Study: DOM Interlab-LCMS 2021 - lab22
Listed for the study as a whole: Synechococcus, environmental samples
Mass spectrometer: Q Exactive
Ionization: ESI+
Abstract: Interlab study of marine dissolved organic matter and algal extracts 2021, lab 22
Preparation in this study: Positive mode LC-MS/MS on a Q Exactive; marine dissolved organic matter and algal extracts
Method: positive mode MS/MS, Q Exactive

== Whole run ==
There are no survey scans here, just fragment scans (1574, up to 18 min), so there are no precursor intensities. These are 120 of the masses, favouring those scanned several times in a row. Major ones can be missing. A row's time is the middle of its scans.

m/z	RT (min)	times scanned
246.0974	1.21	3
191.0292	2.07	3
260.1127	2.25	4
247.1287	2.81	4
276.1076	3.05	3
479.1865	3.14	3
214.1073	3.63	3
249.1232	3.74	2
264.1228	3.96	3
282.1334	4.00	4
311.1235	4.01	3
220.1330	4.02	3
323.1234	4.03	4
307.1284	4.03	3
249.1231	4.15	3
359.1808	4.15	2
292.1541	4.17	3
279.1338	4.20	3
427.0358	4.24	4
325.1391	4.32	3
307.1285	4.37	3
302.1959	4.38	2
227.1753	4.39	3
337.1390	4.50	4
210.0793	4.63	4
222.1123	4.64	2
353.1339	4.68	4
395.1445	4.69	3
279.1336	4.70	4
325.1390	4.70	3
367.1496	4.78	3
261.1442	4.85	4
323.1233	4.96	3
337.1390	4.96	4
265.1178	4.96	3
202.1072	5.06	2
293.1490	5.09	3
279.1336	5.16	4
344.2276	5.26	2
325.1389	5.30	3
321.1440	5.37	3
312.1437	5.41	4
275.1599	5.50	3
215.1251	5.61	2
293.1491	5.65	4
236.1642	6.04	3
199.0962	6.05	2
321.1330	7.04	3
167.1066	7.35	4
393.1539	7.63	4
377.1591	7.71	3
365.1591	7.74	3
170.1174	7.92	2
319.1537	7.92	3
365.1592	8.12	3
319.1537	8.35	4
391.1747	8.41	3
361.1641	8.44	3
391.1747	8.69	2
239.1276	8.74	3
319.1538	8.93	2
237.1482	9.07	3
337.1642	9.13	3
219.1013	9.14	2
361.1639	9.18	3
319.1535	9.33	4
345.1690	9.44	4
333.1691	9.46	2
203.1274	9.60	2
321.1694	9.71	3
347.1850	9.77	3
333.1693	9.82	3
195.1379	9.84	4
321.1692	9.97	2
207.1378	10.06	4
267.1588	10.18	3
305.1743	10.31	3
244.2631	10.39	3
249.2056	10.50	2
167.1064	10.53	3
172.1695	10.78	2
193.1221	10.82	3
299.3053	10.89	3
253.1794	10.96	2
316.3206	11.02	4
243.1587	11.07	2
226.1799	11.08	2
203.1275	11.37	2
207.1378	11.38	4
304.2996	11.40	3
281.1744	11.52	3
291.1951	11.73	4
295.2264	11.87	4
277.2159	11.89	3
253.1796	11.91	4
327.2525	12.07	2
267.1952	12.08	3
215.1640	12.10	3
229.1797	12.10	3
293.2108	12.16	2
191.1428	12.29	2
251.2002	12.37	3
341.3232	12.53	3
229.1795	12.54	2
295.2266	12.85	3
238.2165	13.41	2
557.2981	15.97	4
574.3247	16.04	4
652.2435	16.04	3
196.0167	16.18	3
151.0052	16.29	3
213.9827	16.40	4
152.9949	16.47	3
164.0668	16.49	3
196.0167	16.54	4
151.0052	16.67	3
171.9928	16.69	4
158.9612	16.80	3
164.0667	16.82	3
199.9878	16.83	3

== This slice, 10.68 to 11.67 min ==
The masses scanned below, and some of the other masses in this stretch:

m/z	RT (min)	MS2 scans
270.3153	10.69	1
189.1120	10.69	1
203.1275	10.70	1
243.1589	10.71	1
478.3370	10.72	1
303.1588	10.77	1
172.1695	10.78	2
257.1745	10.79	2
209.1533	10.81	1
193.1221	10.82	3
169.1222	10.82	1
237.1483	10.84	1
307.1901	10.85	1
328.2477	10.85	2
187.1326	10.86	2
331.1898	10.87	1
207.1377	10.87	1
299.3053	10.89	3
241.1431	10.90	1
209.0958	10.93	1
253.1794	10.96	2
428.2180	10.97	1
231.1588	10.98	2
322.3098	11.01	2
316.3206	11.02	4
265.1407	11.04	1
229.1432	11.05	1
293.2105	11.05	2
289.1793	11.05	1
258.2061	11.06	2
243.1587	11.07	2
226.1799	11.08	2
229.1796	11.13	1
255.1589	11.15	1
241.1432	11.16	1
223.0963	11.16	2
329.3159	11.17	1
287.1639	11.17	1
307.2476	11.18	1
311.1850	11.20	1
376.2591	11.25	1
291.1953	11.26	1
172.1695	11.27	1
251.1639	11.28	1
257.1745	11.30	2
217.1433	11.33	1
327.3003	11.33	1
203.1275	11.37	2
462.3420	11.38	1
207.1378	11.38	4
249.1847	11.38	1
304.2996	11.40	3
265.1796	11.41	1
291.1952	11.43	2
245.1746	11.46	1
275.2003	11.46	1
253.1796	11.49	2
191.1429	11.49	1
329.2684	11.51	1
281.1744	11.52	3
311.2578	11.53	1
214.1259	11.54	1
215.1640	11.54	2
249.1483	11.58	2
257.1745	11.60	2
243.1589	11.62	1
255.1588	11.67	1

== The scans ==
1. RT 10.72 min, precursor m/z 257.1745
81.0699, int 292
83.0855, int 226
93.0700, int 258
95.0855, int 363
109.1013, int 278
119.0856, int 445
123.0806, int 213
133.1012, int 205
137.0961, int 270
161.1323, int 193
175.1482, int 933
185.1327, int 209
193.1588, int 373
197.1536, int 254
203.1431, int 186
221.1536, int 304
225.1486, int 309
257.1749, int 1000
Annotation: Composition C14H25O4+; not identified further. Likely class: Fatty Acyls.
Annotated peaks:
m/z 257.1749 C14H25O4+ (precursor)
m/z 225.1486 C13H21O3+ loss of CH4O
m/z 221.1536 C14H21O2+ loss of 2 H2O
m/z 203.1431 C14H19O+ loss of 3 H2O
m/z 197.1536 C12H21O2+ loss of C2H4O2
m/z 193.1588 C13H21O+ loss of CH2O2 + H2O
m/z 185.1327 C14H17+
m/z 175.1482 C13H19+
m/z 161.1323 C12H17+
m/z 137.0961 C9H13O+
m/z 133.1012 C10H13+
m/z 123.0806 C8H11O+
m/z 119.0856 C9H11+
m/z 109.1013 C8H13+
m/z 95.0855 C7H11+
m/z 93.0700 C7H9+
m/z 83.0855 C6H11+
m/z 81.0699 C6H9+

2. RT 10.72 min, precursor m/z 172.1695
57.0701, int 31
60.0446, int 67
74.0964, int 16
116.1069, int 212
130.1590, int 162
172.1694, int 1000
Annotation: Composition C10H22NO+; not identified further.
Annotated peaks:
m/z 172.1694 C10H22NO+ (precursor)
m/z 130.1590 C8H20N+ loss of C2H2O
m/z 116.1069 C6H14NO+ loss of C4H8
m/z 74.0964 C4H12N+ loss of C6H10O
m/z 60.0446 C2H6NO+
m/z 57.0701 C4H9+

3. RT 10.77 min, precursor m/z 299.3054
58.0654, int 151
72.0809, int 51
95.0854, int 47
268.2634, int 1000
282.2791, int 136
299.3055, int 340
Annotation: Tentatively N-[3-(methylamino)propyl]tetradecanamide, CCCCCCCCCCCCCC(=O)NCCCNC or a related isomer (C18H38N2O, [M+H]+).
Annotated peaks:
m/z 299.3055 C18H39N2O+ (precursor)
m/z 282.2791 C18H36NO+ loss of NH3
m/z 268.2634 C17H34NO+ loss of CH5N
m/z 95.0854 C7H11+
m/z 72.0809 C4H10N+
m/z 58.0654 C3H8N+

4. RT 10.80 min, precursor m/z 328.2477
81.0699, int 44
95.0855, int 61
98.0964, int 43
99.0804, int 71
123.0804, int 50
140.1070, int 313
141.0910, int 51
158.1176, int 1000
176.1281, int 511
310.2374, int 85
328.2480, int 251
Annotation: Level 3: C18H33NO4 | [M+H]+ | CC(C)CC1NC(=O)CCCCCCCC(C)OC(=O)CC1O or isomer.
Annotated peaks:
m/z 328.2480 C18H34NO4+ (precursor)
m/z 310.2374 C18H32NO3+ loss of H2O
m/z 176.1281 C8H18NO3+
m/z 158.1176 C8H16NO2+
m/z 140.1070 C8H14NO+
m/z 123.0804 C8H11O+

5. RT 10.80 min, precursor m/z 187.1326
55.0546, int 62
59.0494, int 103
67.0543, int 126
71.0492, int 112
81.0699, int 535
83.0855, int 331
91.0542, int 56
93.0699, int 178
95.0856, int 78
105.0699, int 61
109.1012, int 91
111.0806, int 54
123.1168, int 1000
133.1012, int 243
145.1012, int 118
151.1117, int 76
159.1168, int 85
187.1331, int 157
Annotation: Level 3: related to the [M+H]+ ion of 3-hydroxy-8-undecenoic acid, CCC=CCCCCC(O)CC(=O)O, with -CH2 (-14.0157 Da). 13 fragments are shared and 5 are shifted. Likely C10H18O3, observed as [M+H]+. The formula is firmer than the structure.
Annotated peaks:
m/z 187.1331 C10H19O3+ (precursor)
m/z 151.1117 C10H15O+ loss of 2 H2O
m/z 133.1012 C10H13+ loss of 3 H2O
m/z 123.1168 C9H15+ loss of CH2O2 + H2O
m/z 109.1012 C8H13+ loss of C2H6O3
m/z 105.0699 C8H9+
m/z 95.0856 C7H11+ loss of C3H8O3
m/z 93.0699 C7H9+
m/z 91.0542 C7H7+
m/z 83.0855 C6H11+
m/z 81.0699 C6H9+
m/z 71.0492 C4H7O+
m/z 67.0543 C5H7+
m/z 59.0494 C3H7O+
m/z 55.0546 C4H7+

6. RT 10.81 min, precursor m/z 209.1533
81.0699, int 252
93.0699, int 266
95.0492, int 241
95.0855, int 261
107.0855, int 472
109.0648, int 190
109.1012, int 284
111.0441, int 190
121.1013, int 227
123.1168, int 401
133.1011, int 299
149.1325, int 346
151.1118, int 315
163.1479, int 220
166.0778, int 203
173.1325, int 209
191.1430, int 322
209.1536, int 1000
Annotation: Composition C13H21O2+; not identified further.
Annotated peaks:
m/z 209.1536 C13H21O2+ (precursor)
m/z 191.1430 C13H19O+ loss of H2O
m/z 173.1325 C13H17+ loss of 2 H2O
m/z 163.1479 C12H19+ loss of CH2O2
m/z 151.1118 C10H15O+ loss of C3H6O
m/z 149.1325 C11H17+ loss of C2H4O2
m/z 133.1011 C10H13+ loss of C3H8O2
m/z 123.1168 C9H15+ loss of C4H6O2
m/z 121.1013 C9H13+ loss of C4H8O2
m/z 111.0441 C6H7O2+ loss of C7H14
m/z 109.1012 C8H13+
m/z 109.0648 C7H9O+
m/z 107.0855 C8H11+
m/z 95.0855 C7H11+
m/z 95.0492 C6H7O+
m/z 93.0699 C7H9+
m/z 81.0699 C6H9+

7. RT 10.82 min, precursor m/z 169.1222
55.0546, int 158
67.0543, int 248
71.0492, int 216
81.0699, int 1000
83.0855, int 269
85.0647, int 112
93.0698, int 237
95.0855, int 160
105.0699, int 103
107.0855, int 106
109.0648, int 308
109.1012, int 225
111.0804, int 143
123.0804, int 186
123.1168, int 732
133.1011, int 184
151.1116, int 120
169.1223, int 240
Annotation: Comes out with scan 5, and together they fit one molecule, C10H18O3, as [M+H]+ there and [M+H-H2O]+ here. The ion is then C10H17O2+.
Annotated peaks:
m/z 169.1223 C10H17O2+ (precursor)
m/z 151.1116 C10H15O+ loss of H2O
m/z 133.1011 C10H13+ loss of 2 H2O
m/z 123.1168 C9H15+ loss of CH2O2
m/z 123.0804 C8H11O+ loss of C2H6O
m/z 111.0804 C7H11O+ loss of C3H6O
m/z 109.1012 C8H13+ loss of C2H4O2
m/z 109.0648 C7H9O+ loss of C3H8O
m/z 107.0855 C8H11+ loss of C2H6O2
m/z 105.0699 C8H9+
m/z 95.0855 C7H11+ loss of C3H6O2
m/z 93.0698 C7H9+ loss of C3H8O2
m/z 85.0647 C5H9O+ loss of C5H8O
m/z 83.0855 C6H11+ loss of C4H6O2
m/z 81.0699 C6H9+ loss of C4H8O2
m/z 71.0492 C4H7O+ loss of C6H10O
m/z 67.0543 C5H7+
m/z 55.0546 C4H7+

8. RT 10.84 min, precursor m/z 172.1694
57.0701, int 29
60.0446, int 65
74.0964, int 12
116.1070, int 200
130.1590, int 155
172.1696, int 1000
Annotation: Likely N,N-Dibutylacetamide, CCCCN(CCCC)C(C)=O (C10H21NO, [M+H]+).
Annotated peaks:
m/z 172.1696 C10H22NO+ (precursor)
m/z 130.1590 C8H20N+ loss of C2H2O
m/z 116.1070 C6H14NO+ (*N(CCCC)C(C)=O)
m/z 74.0964 C4H12N+ loss of C6H10O
m/z 60.0446 C2H6NO+
m/z 57.0701 C4H9+ (*CCCC)
Candidates for C10H21NO [M+H]+, with the chance of each:
71% N,N-Dibutylacetamide, CCCCN(CCCC)C(C)=O
29% other

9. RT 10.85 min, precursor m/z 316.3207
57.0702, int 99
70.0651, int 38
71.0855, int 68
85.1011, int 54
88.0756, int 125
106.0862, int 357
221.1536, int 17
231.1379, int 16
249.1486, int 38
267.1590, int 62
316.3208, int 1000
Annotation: Composition C19H42NO2+; not identified further.
Annotated peaks:
m/z 316.3208 C19H42NO2+ (precursor)
m/z 85.1011 C6H13+
m/z 71.0855 C5H11+
m/z 57.0702 C4H9+

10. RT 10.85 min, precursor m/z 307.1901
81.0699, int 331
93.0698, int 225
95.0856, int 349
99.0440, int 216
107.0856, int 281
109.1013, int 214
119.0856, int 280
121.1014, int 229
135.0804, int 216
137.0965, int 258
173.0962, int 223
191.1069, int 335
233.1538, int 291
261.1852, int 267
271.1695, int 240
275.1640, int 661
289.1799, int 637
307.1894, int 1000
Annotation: Composition C18H27O4+; not identified further.
Annotated peaks:
m/z 307.1894 C18H27O4+ (precursor)
m/z 289.1799 C18H25O3+ loss of H2O
m/z 275.1640 C17H23O3+ loss of CH4O
m/z 271.1695 C18H23O2+ loss of 2 H2O
m/z 261.1852 C17H25O2+ loss of CH2O2
m/z 233.1538 C15H21O2+ loss of C3H6O2
m/z 191.1069 C12H15O2+
m/z 173.0962 C12H13O+
m/z 137.0965 C9H13O+
m/z 135.0804 C9H11O+
m/z 121.1014 C9H13+
m/z 119.0856 C9H11+
m/z 109.1013 C8H13+
m/z 107.0856 C8H11+
m/z 99.0440 C5H7O2+
m/z 95.0856 C7H11+
m/z 93.0698 C7H9+
m/z 81.0699 C6H9+

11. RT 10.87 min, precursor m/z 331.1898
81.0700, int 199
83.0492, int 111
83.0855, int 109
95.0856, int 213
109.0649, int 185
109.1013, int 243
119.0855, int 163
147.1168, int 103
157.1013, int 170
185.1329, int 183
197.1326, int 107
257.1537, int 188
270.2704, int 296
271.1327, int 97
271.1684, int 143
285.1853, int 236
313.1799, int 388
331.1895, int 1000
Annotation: Composition C20H27O4+; not identified further.
Annotated peaks:
m/z 331.1895 C20H27O4+ (precursor)
m/z 313.1799 C20H25O3+ loss of H2O
m/z 285.1853 C19H25O2+ loss of CH2O2
m/z 271.1684 C18H23O2+ loss of C2H4O2
m/z 271.1327 C17H19O3+ loss of C3H8O
m/z 257.1537 C17H21O2+ loss of C3H6O2
m/z 197.1326 C15H17+
m/z 185.1329 C14H17+
m/z 157.1013 C12H13+
m/z 147.1168 C11H15+
m/z 119.0855 C9H11+
m/z 109.1013 C8H13+
m/z 109.0649 C7H9O+
m/z 95.0856 C7H11+
m/z 83.0855 C6H11+
m/z 83.0492 C5H7O+
m/z 81.0700 C6H9+

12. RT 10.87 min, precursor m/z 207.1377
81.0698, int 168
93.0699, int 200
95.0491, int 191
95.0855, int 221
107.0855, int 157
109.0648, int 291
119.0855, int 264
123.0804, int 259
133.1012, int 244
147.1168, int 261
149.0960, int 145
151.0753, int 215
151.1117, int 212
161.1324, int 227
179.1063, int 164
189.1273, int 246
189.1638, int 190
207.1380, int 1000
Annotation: Composition C13H19O2+; not identified further.
Annotated peaks:
m/z 207.1380 C13H19O2+ (precursor)
m/z 189.1273 C13H17O+ loss of H2O
m/z 179.1063 C11H15O2+ loss of C2H4
m/z 161.1324 C12H17+ loss of CH2O2
m/z 151.1117 C10H15O+ loss of C3H4O
m/z 151.0753 C9H11O2+ loss of C4H8
m/z 149.0960 C10H13O+ loss of C3H6O
m/z 147.1168 C11H15+ loss of C2H4O2
m/z 133.1012 C10H13+ loss of C3H6O2
m/z 123.0804 C8H11O+ loss of C5H8O
m/z 119.0855 C9H11+ loss of C4H8O2
m/z 109.0648 C7H9O+ loss of C6H10O
m/z 107.0855 C8H11+
m/z 95.0855 C7H11+
m/z 95.0491 C6H7O+
m/z 93.0699 C7H9+
m/z 81.0698 C6H9+

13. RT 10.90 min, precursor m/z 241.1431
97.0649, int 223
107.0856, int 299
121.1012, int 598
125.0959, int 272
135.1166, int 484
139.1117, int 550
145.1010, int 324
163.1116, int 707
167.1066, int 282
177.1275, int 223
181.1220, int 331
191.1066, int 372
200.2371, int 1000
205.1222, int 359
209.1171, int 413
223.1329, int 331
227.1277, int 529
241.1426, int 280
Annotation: Likely formula C13H20O4 ([M+H]+, ion C13H21O4+).
Annotated peaks:
m/z 241.1426 C13H21O4+ (precursor)
m/z 227.1277 C12H19O4+ loss of CH2
m/z 223.1329 C13H19O3+ loss of H2O
m/z 209.1171 C12H17O3+ loss of CH4O
m/z 205.1222 C13H17O2+ loss of 2 H2O
m/z 191.1066 C12H15O2+
m/z 181.1220 C11H17O2+ loss of C2H4O2
m/z 177.1275 C12H17O+ loss of CH2O2 + H2O
m/z 167.1066 C10H15O2+ loss of C3H6O2
m/z 163.1116 C11H15O+ loss of C2H6O3
m/z 145.1010 C11H13+
m/z 139.1117 C9H15O+
m/z 135.1166 C10H15+
m/z 125.0959 C8H13O+
m/z 121.1012 C9H13+
m/z 107.0856 C8H11+
m/z 97.0649 C6H9O+

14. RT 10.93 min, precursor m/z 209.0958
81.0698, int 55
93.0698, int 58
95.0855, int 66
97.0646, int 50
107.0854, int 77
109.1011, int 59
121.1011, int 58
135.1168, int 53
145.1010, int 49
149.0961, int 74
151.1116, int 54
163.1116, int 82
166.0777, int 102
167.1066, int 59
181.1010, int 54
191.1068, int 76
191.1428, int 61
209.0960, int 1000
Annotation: Ion formula probably C15H13O+.

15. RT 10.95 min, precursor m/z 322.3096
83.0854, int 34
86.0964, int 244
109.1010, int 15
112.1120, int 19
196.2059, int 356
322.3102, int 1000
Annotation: Ion formula probably C21H40NO+.
Annotated peaks:
m/z 322.3102 C21H40NO+ (precursor)
m/z 196.2059 C13H26N+
m/z 112.1120 C7H14N+
m/z 109.1010 C8H13+
m/z 86.0964 C5H12N+
m/z 83.0854 C6H11+

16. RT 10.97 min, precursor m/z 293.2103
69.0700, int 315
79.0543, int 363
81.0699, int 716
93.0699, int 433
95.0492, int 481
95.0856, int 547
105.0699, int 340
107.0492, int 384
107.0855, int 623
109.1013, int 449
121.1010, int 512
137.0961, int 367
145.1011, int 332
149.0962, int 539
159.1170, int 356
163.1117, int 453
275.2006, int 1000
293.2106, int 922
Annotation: Composition C18H29O3+; not identified further. Likely class: Fatty Acyls.
Annotated peaks:
m/z 293.2106 C18H29O3+ (precursor)
m/z 275.2006 C18H27O2+ loss of H2O
m/z 163.1117 C11H15O+
m/z 159.1170 C12H15+
m/z 149.0962 C10H13O+
m/z 145.1011 C11H13+
m/z 137.0961 C9H13O+
m/z 121.1010 C9H13+
m/z 109.1013 C8H13+
m/z 107.0855 C8H11+
m/z 107.0492 C7H7O+
m/z 105.0699 C8H9+
m/z 95.0856 C7H11+
m/z 95.0492 C6H7O+
m/z 93.0699 C7H9+
m/z 81.0699 C6H9+
m/z 79.0543 C6H7+
m/z 69.0700 C5H9+

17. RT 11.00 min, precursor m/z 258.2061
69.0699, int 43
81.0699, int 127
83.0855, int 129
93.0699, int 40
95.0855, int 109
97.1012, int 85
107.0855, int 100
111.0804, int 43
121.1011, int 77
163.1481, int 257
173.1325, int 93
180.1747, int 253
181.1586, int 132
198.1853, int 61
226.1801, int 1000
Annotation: Composition C14H28NO3+; not identified further.
Annotated peaks:
m/z 226.1801 C13H24NO2+ loss of CH4O
m/z 198.1853 C12H24NO+ loss of C2H4O2
m/z 181.1586 C12H21O+ loss of C2H7NO2
m/z 180.1747 C12H22N+ loss of C2H6O3
m/z 173.1325 C13H17+
m/z 163.1481 C12H19+
m/z 121.1011 C9H13+
m/z 111.0804 C7H11O+
m/z 107.0855 C8H11+
m/z 97.1012 C7H13+
m/z 95.0855 C7H11+
m/z 93.0699 C7H9+
m/z 83.0855 C6H11+
m/z 81.0699 C6H9+
m/z 69.0699 C5H9+

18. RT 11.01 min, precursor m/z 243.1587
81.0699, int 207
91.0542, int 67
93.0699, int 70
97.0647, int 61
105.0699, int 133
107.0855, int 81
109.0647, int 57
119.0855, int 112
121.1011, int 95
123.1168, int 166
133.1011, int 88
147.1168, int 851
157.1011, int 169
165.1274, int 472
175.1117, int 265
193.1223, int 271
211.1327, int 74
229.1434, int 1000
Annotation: Tentatively the lipid FA 12:2;O2 methyl ester (C13H22O4, [M+H]+).
Annotated peaks:
m/z 229.1434 C12H21O4+ loss of CH2
m/z 211.1327 C12H19O3+ loss of CH4O
m/z 193.1223 C12H17O2+
m/z 175.1117 C12H15O+
m/z 165.1274 C11H17O+ loss of C2H6O3
m/z 157.1011 C12H13+
m/z 147.1168 C11H15+
m/z 133.1011 C10H13+
m/z 123.1168 C9H15+
m/z 121.1011 C9H13+
m/z 119.0855 C9H11+
m/z 109.0647 C7H9O+
m/z 107.0855 C8H11+
m/z 105.0699 C8H9+
m/z 97.0647 C6H9O+
m/z 93.0699 C7H9+
m/z 91.0542 C7H7+
m/z 81.0699 C6H9+

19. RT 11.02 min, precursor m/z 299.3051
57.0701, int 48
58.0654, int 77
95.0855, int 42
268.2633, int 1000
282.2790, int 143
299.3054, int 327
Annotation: Tentatively N-[3-(methylamino)propyl]tetradecanamide, CCCCCCCCCCCCCC(=O)NCCCNC or a related isomer (C18H38N2O, [M+H]+).
Annotated peaks:
m/z 299.3054 C18H39N2O+ (precursor)
m/z 282.2790 C18H36NO+ loss of NH3
m/z 268.2633 C17H34NO+ loss of CH5N
m/z 95.0855 C7H11+
m/z 58.0654 C3H8N+
m/z 57.0701 C4H9+

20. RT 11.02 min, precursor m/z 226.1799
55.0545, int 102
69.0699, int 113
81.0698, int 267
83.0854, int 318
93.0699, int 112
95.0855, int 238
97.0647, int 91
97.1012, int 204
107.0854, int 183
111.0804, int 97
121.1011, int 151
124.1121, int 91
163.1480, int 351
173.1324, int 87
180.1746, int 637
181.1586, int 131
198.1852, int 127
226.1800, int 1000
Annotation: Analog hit: FA 13:1;O2 | [M+H-H2O]+ | delta -0.9840 | +HN -O. (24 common, 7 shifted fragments) Ion formula C13H24NO2+. Suggests O replaced by NH (such as acid to amide). The scaffold is a hypothesis.
Annotated peaks:
m/z 226.1800 C13H24NO2+ (precursor)
m/z 181.1586 C12H21O+ loss of CH3NO
m/z 180.1746 C12H22N+ loss of CH2O2
m/z 163.1480 C12H19+ loss of CH5NO2
m/z 124.1121 C8H14N+
m/z 121.1011 C9H13+
m/z 111.0804 C7H11O+
m/z 107.0854 C8H11+
m/z 97.1012 C7H13+
m/z 97.0647 C6H9O+
m/z 95.0855 C7H11+
m/z 93.0699 C7H9+
m/z 83.0854 C6H11+
m/z 81.0698 C6H9+
m/z 69.0699 C5H9+
m/z 55.0545 C4H7+

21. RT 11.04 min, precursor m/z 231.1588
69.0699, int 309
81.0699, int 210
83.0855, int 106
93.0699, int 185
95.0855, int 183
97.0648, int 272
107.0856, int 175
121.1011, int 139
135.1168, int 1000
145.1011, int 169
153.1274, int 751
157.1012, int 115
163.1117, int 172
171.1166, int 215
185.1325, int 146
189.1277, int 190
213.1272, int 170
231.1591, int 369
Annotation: Tentatively 11-methoxy-11-oxoundecanoic acid, COC(=O)CCCCCCCCCC(=O)O or a related isomer (C12H22O4, [M+H]+).
Annotated peaks:
m/z 231.1591 C12H23O4+ (precursor)
m/z 163.1117 C11H15O+
m/z 153.1274 C10H17O+ loss of C2H6O3
m/z 145.1011 C11H13+
m/z 135.1168 C10H15+
m/z 121.1011 C9H13+
m/z 107.0856 C8H11+
m/z 97.0648 C6H9O+
m/z 95.0855 C7H11+
m/z 93.0699 C7H9+
m/z 83.0855 C6H11+
m/z 81.0699 C6H9+
m/z 69.0699 C5H9+
Candidates for C12H22O4 [M+H]+, with the chance of each:
11% 11-methoxy-11-oxoundecanoic acid, COC(=O)CCCCCCCCCC(=O)O
11% Dodecanedioic acid, O=C(O)CCCCCCCCCCC(=O)O
78% other

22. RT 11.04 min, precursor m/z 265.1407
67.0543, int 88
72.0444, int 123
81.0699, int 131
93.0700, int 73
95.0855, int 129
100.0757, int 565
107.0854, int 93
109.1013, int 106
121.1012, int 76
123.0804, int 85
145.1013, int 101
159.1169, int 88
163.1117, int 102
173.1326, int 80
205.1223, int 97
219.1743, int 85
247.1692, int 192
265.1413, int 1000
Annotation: Elutes with scan 18, and the two masses fit one molecule, C13H22O4, as [M+H]+ there and [M+Na]+ here. So this ion is probably C13H22NaO4+.
Annotated peaks:
m/z 265.1413 C13H22NaO4+ (precursor)
m/z 205.1223 C13H17O2+
m/z 173.1326 C13H17+
m/z 163.1117 C11H15O+
m/z 159.1169 C12H15+
m/z 145.1013 C11H13+
m/z 123.0804 C8H11O+
m/z 121.1012 C9H13+
m/z 109.1013 C8H13+
m/z 107.0854 C8H11+
m/z 95.0855 C7H11+
m/z 93.0700 C7H9+
m/z 81.0699 C6H9+
m/z 67.0543 C5H7+

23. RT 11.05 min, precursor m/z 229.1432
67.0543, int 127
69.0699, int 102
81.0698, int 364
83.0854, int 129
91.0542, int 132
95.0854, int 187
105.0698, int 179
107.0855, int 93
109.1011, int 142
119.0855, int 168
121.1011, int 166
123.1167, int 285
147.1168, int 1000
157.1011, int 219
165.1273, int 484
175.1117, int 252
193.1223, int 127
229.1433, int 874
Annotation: [M+H]+ of FA 12:2;O2, C12H20O4; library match, given at the level the spectrum supports.
Annotated peaks:
m/z 229.1433 C12H21O4+ (precursor)
m/z 193.1223 C12H17O2+ loss of 2 H2O
m/z 175.1117 C12H15O+ loss of 3 H2O
m/z 165.1273 C11H17O+ loss of CH2O2 + H2O
m/z 157.1011 C12H13+
m/z 147.1168 C11H15+
m/z 123.1167 C9H15+
m/z 121.1011 C9H13+
m/z 119.0855 C9H11+
m/z 109.1011 C8H13+
m/z 107.0855 C8H11+
m/z 105.0698 C8H9+
m/z 95.0854 C7H11+
m/z 91.0542 C7H7+
m/z 83.0854 C6H11+
m/z 81.0698 C6H9+
m/z 69.0699 C5H9+
m/z 67.0543 C5H7+

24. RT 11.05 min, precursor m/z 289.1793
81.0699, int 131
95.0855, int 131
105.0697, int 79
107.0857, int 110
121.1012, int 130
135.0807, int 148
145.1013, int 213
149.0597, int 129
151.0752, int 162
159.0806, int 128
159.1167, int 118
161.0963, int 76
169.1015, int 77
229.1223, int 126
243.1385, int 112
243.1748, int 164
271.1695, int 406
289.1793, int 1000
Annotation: Composition C18H25O3+; not identified further.
Annotated peaks:
m/z 289.1793 C18H25O3+ (precursor)
m/z 271.1695 C18H23O2+ loss of H2O
m/z 243.1748 C17H23O+ loss of CH2O2
m/z 243.1385 C16H19O2+ loss of C2H6O
m/z 229.1223 C15H17O2+ loss of C3H8O
m/z 169.1015 C13H13+
m/z 161.0963 C11H13O+
m/z 159.1167 C12H15+
m/z 159.0806 C11H11O+
m/z 151.0752 C9H11O2+
m/z 149.0597 C9H9O2+
m/z 145.1013 C11H13+
m/z 135.0807 C9H11O+
m/z 121.1012 C9H13+
m/z 107.0857 C8H11+
m/z 105.0697 C8H9+
m/z 95.0855 C7H11+
m/z 81.0699 C6H9+

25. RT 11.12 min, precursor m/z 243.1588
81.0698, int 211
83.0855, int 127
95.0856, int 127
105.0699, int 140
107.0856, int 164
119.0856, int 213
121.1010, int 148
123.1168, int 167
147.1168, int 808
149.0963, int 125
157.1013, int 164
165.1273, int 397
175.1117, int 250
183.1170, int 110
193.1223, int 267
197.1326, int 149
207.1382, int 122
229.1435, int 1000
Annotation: Tentatively the lipid FA 12:2;O2 methyl ester (C13H22O4, [M+H]+).
Annotated peaks:
m/z 229.1435 C12H21O4+ loss of CH2
m/z 207.1382 C13H19O2+ loss of 2 H2O
m/z 193.1223 C12H17O2+
m/z 175.1117 C12H15O+
m/z 165.1273 C11H17O+ loss of C2H6O3
m/z 157.1013 C12H13+
m/z 149.0963 C10H13O+
m/z 147.1168 C11H15+
m/z 123.1168 C9H15+
m/z 121.1010 C9H13+
m/z 119.0856 C9H11+
m/z 107.0856 C8H11+
m/z 105.0699 C8H9+
m/z 95.0856 C7H11+
m/z 83.0855 C6H11+
m/z 81.0698 C6H9+

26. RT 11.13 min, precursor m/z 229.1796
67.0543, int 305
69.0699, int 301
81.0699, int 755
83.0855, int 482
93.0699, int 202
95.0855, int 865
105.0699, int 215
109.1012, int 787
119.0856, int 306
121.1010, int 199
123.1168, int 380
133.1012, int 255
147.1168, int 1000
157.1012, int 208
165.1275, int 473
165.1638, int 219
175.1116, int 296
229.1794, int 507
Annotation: Likely formula C13H24O3 ([M+H]+, ion C13H25O3+).
Annotated peaks:
m/z 229.1794 C13H25O3+ (precursor)
m/z 165.1638 C12H21+ loss of CH2O2 + H2O
m/z 165.1275 C11H17O+
m/z 147.1168 C11H15+
m/z 133.1012 C10H13+
m/z 123.1168 C9H15+
m/z 121.1010 C9H13+
m/z 119.0856 C9H11+
m/z 109.1012 C8H13+
m/z 105.0699 C8H9+
m/z 95.0855 C7H11+
m/z 93.0699 C7H9+
m/z 83.0855 C6H11+
m/z 81.0699 C6H9+
m/z 69.0699 C5H9+
m/z 67.0543 C5H7+

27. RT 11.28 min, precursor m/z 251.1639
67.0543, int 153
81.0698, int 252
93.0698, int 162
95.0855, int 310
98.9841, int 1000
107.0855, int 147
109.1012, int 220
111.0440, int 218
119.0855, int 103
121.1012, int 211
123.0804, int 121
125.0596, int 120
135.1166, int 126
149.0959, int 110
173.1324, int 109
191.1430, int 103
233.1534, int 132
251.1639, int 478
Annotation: Composition C15H23O3+; not identified further.
Annotated peaks:
m/z 251.1639 C15H23O3+ (precursor)
m/z 233.1534 C15H21O2+ loss of H2O
m/z 191.1430 C13H19O+ loss of C2H4O2
m/z 173.1324 C13H17+ loss of C2H6O3
m/z 149.0959 C10H13O+
m/z 135.1166 C10H15+
m/z 125.0596 C7H9O2+
m/z 123.0804 C8H11O+
m/z 121.1012 C9H13+
m/z 119.0855 C9H11+
m/z 111.0440 C6H7O2+
m/z 109.1012 C8H13+
m/z 107.0855 C8H11+
m/z 95.0855 C7H11+
m/z 93.0698 C7H9+
m/z 81.0698 C6H9+
m/z 67.0543 C5H7+

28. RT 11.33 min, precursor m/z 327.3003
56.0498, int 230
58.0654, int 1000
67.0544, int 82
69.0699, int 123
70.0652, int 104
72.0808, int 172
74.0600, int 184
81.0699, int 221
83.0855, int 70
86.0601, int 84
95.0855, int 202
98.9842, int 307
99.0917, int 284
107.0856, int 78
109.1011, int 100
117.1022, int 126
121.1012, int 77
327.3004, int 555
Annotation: Composition C19H39N2O2+; not identified further. A better scan would help confirm this.
Annotated peaks:
m/z 327.3004 C19H39N2O2+ (precursor)
m/z 121.1012 C9H13+
m/z 117.1022 C5H13N2O+
m/z 109.1011 C8H13+
m/z 107.0856 C8H11+
m/z 99.0917 C5H11N2+
m/z 95.0855 C7H11+
m/z 86.0601 C4H8NO+
m/z 83.0855 C6H11+
m/z 81.0699 C6H9+
m/z 74.0600 C3H8NO+
m/z 72.0808 C4H10N+
m/z 70.0652 C4H8N+
m/z 69.0699 C5H9+
m/z 67.0544 C5H7+
m/z 58.0654 C3H8N+
m/z 56.0498 C3H6N+

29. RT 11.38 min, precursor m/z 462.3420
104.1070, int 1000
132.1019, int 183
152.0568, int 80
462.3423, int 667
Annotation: Likely LDGCC 14:0, CCCCCCCCCCCCCC(=O)OCC(O)COC(OCC[N+](C)(C)C)C(=O)[O-] or a close isomer (C24H47NO7, [M+H]+).
Annotated peaks:
m/z 462.3423 C24H48NO7+ (precursor)
m/z 132.1019 C6H14NO2+
m/z 104.1070 C5H14NO+
Candidates for C24H47NO7 [M+H]+, with the chance of each:
46% LDGCC 14:0, CCCCCCCCCCCCCC(=O)OCC(O)COC(OCC[N+](C)(C)C)C(=O)[O-]
54% other

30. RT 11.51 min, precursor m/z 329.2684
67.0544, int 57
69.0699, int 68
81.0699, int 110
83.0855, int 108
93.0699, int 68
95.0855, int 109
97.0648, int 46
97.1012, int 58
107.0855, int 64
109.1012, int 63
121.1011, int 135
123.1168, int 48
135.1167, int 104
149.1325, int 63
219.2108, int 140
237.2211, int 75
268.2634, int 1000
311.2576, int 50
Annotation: Composition C19H37O4+; not identified further.

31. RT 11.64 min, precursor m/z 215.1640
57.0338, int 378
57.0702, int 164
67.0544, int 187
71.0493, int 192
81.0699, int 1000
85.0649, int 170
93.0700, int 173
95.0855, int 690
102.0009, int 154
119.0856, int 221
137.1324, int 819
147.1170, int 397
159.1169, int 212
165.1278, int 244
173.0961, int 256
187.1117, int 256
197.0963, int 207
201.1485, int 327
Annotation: Candidate ion formulas, none certain: C12H23O3+ 0.82. Under C12H23O3+: fragments: 201.1485 C11H21O3+, 165.1278 C11H17O+, 147.1170 C11H15+, 137.1324 C10H17+, 119.0856 C9H11+, 95.0855 C7H11+, 93.0700 C7H9+, 85.0649 C5H9O+, 81.0699 C6H9+, 71.0493 C4H7O+, 67.0544 C5H7+, 57.0702 C4H9+, 57.0338 C3H5O+. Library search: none. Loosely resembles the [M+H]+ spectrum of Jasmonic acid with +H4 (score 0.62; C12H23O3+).

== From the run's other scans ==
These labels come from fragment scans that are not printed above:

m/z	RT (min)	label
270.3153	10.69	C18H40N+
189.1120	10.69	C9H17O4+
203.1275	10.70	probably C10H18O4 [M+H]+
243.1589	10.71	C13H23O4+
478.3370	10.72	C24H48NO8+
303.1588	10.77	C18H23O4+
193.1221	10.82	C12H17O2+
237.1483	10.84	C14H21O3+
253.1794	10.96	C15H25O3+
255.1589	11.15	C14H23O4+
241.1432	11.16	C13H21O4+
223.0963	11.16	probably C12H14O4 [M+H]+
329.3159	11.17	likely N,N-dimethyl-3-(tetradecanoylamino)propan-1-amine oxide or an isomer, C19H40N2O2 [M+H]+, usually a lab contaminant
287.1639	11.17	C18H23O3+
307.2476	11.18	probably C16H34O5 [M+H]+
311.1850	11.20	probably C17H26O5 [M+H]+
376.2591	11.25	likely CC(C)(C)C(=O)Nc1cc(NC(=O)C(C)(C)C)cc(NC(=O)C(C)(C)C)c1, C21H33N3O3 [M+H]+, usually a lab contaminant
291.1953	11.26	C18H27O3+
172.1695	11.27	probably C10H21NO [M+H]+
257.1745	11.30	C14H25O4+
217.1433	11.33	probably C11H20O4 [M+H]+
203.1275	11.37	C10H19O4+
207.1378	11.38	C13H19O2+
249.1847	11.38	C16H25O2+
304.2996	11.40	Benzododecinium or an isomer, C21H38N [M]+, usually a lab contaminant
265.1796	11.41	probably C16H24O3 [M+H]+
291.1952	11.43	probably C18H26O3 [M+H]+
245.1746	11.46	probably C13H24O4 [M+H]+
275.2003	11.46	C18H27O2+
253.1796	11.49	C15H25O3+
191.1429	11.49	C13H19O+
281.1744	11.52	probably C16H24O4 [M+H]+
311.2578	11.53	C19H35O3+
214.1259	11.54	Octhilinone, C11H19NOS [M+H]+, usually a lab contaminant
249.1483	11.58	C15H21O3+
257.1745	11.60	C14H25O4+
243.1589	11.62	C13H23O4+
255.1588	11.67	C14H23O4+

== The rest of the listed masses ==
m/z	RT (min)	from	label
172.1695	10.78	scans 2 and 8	likely N,N-Dibutylacetamide, C10H21NO [M+H]+, usually a lab contaminant
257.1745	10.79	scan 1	C14H25O4+
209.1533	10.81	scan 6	C13H21O2+
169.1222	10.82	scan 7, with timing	probably [M+H-H2O]+ of the molecule that gives 187.1326 (C10H18O3)
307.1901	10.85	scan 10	C18H27O4+
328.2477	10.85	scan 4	tentatively CC(C)CC1NC(=O)CCCCCCCC(C)OC(=O)CC1O or an isomer, C18H33NO4 [M+H]+
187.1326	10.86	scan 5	probably C10H18O3 [M+H]+
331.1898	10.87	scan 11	C20H27O4+
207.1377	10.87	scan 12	C13H19O2+
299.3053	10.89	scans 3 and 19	tentatively N-[3-(methylamino)propyl]tetradecanamide or an isomer, C18H38N2O [M+H]+, usually a lab contaminant
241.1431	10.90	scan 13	probably C13H20O4 [M+H]+
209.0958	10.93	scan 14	tentatively C15H13O+
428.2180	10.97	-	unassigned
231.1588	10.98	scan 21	tentatively 11-methoxy-11-oxoundecanoic acid or an isomer, C12H22O4 [M+H]+
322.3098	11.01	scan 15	tentatively C21H40NO+
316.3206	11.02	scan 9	C19H42NO2+
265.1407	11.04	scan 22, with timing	probably [M+Na]+ of the molecule that gives 243.1587 (tentatively FA 12:2;O2 methyl ester)
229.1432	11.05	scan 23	putatively FA 12:2;O2, C12H20O4 [M+H]+
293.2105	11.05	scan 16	C18H29O3+
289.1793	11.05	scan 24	C18H25O3+
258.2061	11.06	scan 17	C14H28NO3+
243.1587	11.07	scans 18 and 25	tentatively FA 12:2;O2 methyl ester, C13H22O4 [M+H]+
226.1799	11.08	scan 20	C13H24NO2+
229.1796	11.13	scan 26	probably C13H24O3 [M+H]+
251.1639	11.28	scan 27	C15H23O3+
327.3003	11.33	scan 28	probably C19H39N2O2+
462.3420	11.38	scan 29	likely LDGCC 14:0 or an isomer, C24H47NO7 [M+H]+
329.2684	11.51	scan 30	probably C19H37O4+
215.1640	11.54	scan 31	unassigned

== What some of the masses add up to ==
- At 10.86 min, 2 masses probably come from one molecule, C10H18O3: 187.1326 [M+H]+ and 169.1222 [M+H-H2O]+.
- At 11.07 min, 2 masses probably come from one molecule, tentatively FA 12:2;O2 methyl ester (C13H22O4): 243.1587 [M+H]+ and 265.1407 [M+Na]+.